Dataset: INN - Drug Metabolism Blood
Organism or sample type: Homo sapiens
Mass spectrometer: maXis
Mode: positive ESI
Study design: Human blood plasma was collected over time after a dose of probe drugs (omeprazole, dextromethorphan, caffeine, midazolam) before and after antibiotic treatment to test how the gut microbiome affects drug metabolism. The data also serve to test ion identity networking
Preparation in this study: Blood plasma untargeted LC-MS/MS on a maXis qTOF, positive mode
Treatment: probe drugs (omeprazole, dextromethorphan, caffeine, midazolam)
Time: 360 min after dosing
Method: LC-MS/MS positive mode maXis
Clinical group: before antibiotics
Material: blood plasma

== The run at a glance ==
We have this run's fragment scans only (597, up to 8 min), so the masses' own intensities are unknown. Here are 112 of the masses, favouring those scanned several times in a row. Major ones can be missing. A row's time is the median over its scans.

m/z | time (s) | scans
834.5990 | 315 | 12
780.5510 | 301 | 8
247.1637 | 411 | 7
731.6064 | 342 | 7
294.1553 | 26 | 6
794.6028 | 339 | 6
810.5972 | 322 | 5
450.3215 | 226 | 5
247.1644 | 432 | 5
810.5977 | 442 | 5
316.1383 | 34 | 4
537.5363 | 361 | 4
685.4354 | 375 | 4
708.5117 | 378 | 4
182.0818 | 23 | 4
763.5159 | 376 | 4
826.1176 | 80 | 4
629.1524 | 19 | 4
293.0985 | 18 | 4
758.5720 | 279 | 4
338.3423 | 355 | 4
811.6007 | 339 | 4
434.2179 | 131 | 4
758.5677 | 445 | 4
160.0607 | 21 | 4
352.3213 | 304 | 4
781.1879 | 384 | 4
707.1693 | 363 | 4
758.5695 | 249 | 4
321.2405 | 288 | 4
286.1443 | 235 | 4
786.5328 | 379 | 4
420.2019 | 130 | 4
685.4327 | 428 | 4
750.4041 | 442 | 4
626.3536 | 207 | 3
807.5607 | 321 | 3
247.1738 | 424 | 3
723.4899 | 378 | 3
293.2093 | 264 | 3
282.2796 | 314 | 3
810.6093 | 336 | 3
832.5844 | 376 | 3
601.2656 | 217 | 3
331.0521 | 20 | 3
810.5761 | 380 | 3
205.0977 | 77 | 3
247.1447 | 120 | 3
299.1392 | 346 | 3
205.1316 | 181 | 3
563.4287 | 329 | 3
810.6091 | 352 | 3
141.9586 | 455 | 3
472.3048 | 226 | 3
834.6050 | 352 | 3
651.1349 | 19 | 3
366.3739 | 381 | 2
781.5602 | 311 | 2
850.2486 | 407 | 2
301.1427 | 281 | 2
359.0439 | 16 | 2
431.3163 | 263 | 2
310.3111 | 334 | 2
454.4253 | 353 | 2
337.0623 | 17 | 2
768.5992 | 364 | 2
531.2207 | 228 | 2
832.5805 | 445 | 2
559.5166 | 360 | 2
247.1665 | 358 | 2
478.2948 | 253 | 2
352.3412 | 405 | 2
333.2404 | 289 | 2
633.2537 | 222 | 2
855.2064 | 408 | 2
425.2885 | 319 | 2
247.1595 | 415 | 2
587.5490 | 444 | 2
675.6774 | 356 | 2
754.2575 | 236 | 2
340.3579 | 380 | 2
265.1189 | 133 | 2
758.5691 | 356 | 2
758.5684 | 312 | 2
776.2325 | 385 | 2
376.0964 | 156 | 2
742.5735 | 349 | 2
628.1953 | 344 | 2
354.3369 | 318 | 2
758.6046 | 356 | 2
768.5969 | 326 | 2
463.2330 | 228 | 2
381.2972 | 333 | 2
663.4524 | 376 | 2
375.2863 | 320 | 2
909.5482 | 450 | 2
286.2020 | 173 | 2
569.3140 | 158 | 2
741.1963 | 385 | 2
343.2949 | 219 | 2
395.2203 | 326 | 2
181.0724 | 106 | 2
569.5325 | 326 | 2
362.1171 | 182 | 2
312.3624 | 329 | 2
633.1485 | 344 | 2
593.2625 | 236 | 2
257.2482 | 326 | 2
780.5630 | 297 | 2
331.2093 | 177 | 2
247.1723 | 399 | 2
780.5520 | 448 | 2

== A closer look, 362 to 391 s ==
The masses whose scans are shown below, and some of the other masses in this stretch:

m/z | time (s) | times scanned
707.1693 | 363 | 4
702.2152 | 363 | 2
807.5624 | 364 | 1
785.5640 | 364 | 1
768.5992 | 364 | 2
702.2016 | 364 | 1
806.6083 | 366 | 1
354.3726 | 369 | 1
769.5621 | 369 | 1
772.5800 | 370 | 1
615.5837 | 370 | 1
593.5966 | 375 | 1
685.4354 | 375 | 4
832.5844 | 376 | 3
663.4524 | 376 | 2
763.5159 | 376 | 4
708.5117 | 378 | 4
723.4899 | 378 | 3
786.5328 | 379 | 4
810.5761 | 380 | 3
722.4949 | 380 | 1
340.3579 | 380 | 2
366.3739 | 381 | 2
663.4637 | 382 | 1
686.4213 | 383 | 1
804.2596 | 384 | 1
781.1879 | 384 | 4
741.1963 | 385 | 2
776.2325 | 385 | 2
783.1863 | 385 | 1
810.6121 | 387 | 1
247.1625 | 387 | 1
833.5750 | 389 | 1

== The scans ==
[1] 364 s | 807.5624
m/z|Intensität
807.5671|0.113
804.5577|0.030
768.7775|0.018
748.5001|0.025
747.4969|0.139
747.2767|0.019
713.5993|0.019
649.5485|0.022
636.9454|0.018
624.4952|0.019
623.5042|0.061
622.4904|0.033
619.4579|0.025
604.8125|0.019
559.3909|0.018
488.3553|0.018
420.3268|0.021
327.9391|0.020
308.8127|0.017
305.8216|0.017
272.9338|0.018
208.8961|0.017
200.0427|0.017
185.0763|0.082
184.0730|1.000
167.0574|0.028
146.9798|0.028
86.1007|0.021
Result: C45H80N2O8P+; most likely C45H76NO8P as [M+NH4]+. No structure assigned. Confidence 0.75.
Peak formulas, by exact mass: 184.0730 C5H15NO4P+; 747.4969 C43H72O8P+ (loss of C2H8N2); 807.5671 C45H80N2O8P+ precursor

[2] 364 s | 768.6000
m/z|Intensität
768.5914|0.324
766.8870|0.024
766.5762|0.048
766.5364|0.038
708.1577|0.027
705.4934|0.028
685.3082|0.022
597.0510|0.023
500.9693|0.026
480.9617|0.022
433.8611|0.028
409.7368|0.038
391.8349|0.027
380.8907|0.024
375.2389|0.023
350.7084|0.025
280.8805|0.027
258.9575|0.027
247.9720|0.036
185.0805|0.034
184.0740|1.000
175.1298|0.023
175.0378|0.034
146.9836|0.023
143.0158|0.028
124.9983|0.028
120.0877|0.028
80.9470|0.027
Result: A weak lead: PC O-36:4, C44H82NO7P, [M+H]+. Confidence 0.64.

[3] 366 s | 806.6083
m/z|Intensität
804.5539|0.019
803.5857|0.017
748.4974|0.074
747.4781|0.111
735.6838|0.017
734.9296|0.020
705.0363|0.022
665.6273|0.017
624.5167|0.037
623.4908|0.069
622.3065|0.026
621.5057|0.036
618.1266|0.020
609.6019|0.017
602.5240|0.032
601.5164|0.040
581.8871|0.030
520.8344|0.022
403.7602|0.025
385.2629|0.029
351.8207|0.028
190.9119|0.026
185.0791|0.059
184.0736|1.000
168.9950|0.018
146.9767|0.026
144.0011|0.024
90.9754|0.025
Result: C47H85NO7P+; most likely C47H84NO7P as [M+H]+. No structure assigned. Confidence 0.82.

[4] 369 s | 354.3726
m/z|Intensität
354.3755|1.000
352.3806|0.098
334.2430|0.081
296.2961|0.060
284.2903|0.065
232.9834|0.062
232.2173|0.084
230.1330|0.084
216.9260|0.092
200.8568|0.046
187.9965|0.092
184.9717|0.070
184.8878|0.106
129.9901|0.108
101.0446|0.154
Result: Ion formula probably C23H48NO+. A better scan would help confirm this.

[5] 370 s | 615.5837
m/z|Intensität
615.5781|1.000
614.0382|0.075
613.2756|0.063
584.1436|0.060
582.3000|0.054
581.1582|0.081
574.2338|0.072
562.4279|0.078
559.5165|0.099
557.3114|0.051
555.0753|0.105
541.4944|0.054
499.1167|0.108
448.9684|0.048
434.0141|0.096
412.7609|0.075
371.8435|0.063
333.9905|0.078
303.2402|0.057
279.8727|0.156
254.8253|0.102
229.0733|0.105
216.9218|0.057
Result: Ion formula probably C38H76N2NaO2+. Another ion of the same compound would help confirm this.

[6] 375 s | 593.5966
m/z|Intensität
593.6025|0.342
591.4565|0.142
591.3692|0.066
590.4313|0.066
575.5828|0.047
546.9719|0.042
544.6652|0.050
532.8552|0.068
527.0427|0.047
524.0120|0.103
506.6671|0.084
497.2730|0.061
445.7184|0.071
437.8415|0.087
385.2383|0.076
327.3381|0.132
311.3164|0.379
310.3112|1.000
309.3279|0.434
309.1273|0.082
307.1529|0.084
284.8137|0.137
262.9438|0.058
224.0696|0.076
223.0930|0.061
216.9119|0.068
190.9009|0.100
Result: Tentatively CCCCCCCCCCCCCCCCCC(=O)NCCNC(=O)CCCCCCCCCCCCCCCCC or a related isomer (C38H76N2O2, [M+H]+). Confidence 0.52. Class: Fatty Acyls.
Peak formulas, by exact mass: 309.3279 C20H41N2+; 310.3112 C20H40NO+; 327.3381 C20H43N2O+; 575.5828 C38H75N2O+ (loss of H2O); 593.6025 C38H77N2O2+ precursor

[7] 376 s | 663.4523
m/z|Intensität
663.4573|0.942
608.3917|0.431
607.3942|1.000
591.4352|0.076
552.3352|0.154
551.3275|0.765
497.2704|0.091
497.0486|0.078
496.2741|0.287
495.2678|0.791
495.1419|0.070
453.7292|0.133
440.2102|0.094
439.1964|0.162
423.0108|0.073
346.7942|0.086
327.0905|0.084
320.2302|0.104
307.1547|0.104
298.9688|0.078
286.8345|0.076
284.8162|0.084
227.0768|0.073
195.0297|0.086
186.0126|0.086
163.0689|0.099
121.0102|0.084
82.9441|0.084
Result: Tentatively Tris(2,4-di-tert-butylphenyl)phosphate, CC(C)(C)c1ccc(OP(=O)(Oc2ccc(C(C)(C)C)cc2C(C)(C)C)Oc2ccc(C(C)(C)C)cc2C(C)(C)C)c(C(C)(C)C)c1 or a related isomer (C42H63O4P, [M+H]+). Confidence 0.58. Class: Organic phosphoric acids and derivatives.
Peak formulas, by exact mass: 495.2678 C30H40O4P+ (loss of C12H24); 551.3275 C34H48O4P+ (loss of C8H16); 607.3942 C38H56O4P+ (loss of C4H8); 663.4573 C42H64O4P+ precursor
Structure candidates for C42H63O4P [M+H]+, most likely first: Tris(2,4-di-tert-butylphenyl)phosphate, CC(C)(C)c1ccc(OP(=O)(Oc2ccc(C(C)(C)C)cc2C(C)(C)C)Oc2ccc(C(C)(C)C)cc2C(C)(C)C)c(C(C)(C)C)c1 43%; tris(2,6-ditert-butylphenyl) phosphate, CC(C)(C)c1cccc(C(C)(C)C)c1OP(=O)(Oc1c(C(C)(C)C)cccc1C(C)(C)C)Oc1c(C(C)(C)C)cccc1C(C)(C)C 5%; other 52%

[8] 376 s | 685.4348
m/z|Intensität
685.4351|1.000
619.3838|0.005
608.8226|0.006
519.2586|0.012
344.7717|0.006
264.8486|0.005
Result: Elutes with scan 7, and together they fit one molecule, C42H63O4P, as [M+H]+ there and [M+Na]+ here. Tentatively Tris(2,4-di-tert-butylphenyl)phosphate, CC(C)(C)c1ccc(OP(=O)(Oc2ccc(C(C)(C)C)cc2C(C)(C)C)Oc2ccc(C(C)(C)C)cc2C(C)(C)C)c(C(C)(C)C)c1 or a related isomer (C42H63O4P, [M+Na]+). Another ion of the same compound would help confirm this. Confidence 0.52.
Peak formulas, by exact mass: 519.2586 C30H41NaO4P+ (loss of C12H22); 685.4351 C42H63NaO4P+ precursor

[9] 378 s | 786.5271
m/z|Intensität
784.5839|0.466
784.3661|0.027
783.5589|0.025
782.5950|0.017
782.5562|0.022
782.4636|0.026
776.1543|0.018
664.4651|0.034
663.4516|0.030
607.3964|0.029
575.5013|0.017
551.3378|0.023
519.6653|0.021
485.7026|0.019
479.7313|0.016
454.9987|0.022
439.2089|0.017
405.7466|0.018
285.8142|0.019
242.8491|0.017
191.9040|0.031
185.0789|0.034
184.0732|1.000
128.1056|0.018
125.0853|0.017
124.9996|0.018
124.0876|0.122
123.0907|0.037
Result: Ion formula probably C42H77NO10P+. A better scan would help confirm this. Confidence 0.77.
Peak formulas, by exact mass: 184.0732 C5H15NO4P+

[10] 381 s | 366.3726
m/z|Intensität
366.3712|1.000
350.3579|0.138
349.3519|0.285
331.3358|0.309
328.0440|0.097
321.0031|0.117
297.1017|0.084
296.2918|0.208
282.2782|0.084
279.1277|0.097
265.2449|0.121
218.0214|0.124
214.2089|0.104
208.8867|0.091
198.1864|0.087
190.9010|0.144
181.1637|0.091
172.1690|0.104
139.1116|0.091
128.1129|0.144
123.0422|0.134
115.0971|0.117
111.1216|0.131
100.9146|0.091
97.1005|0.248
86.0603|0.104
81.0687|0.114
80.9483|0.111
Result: A weak lead: FA 24:1 amide, C24H47NO, [M+H]+.

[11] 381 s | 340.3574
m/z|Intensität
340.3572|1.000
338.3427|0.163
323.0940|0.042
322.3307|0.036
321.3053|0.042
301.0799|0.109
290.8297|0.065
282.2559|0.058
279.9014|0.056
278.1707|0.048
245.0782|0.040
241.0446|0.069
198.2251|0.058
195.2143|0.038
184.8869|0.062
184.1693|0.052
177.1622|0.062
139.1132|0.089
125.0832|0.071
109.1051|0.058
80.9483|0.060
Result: Ion formula probably C22H46NO+. A better scan would help confirm this.

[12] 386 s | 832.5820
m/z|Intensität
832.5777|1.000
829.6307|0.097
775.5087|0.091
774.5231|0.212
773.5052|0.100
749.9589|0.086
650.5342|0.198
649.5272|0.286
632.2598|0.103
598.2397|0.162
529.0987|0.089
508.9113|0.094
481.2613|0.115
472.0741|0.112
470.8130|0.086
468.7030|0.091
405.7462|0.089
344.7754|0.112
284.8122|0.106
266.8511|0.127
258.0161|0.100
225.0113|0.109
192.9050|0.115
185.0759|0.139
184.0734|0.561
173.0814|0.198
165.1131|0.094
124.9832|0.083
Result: The ion is C48H83NO8P+. A better scan would help confirm this.

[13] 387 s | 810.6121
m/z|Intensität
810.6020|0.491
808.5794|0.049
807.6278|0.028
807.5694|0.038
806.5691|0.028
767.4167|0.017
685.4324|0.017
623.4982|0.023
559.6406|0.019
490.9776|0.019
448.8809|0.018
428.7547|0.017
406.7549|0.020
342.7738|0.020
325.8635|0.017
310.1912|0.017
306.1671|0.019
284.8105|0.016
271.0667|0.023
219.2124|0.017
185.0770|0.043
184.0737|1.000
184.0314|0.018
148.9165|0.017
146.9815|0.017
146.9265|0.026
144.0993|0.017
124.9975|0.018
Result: Ion formula probably C46H85NO8P+. Confidence 0.51.

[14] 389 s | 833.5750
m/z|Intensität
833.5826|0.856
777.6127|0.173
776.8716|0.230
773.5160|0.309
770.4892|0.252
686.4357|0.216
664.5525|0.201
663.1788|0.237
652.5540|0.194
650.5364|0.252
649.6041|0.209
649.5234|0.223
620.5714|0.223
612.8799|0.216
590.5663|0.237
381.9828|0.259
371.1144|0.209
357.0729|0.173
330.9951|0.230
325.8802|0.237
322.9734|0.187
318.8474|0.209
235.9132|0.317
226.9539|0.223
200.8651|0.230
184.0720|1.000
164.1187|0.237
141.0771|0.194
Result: Ion formula probably C47H82N2O8P+. A better scan would help confirm this.

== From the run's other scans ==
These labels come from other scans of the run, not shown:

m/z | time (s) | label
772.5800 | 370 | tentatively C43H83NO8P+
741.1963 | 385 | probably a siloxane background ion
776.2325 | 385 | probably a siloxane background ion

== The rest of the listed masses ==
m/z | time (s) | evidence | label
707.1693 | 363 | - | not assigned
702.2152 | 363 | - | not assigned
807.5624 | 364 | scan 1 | probably C45H76NO8P [M+NH4]+
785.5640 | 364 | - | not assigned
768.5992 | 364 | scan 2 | tentatively PC O-36:4, C44H82NO7P [M+H]+
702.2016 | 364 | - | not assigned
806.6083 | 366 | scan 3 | probably C47H84NO7P [M+H]+
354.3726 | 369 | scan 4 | tentatively C23H48NO+
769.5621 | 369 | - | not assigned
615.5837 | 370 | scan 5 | tentatively C38H76N2NaO2+
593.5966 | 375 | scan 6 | tentatively CCCCCCCCCCCCCCCCCC(=O)NCCNC(=O)CCCCCCCCCCCCCCCCC or an isomer, C38H76N2O2 [M+H]+, usually a lab contaminant
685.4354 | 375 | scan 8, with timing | probably [M+Na]+ of the molecule that gives 663.4524 (tentatively Tris(2,4-di-tert-butylphenyl)phosphate or an isomer), usually a lab contaminant
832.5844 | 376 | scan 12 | probably C48H83NO8P+
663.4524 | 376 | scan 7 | tentatively Tris(2,4-di-tert-butylphenyl)phosphate or an isomer, C42H63O4P [M+H]+, usually a lab contaminant
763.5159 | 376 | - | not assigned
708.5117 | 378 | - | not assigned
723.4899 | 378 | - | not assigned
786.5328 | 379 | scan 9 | tentatively C42H77NO10P+
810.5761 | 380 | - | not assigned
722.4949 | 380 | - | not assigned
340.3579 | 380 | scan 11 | tentatively C22H46NO+
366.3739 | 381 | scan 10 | tentatively FA 24:1 amide, C24H47NO [M+H]+, usually a lab contaminant
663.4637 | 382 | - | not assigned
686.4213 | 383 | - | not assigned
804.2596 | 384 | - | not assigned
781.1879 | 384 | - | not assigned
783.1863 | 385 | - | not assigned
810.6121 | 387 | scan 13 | tentatively C46H85NO8P+
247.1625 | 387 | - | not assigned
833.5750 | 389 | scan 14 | tentatively C47H82N2O8P+

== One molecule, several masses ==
- At 376 s, 2 masses probably come from one molecule, tentatively Tris(2,4-di-tert-butylphenyl)phosphate or an isomer (C42H63O4P), usually a lab contaminant: 663.4524 [M+H]+ and 685.4354 [M+Na]+.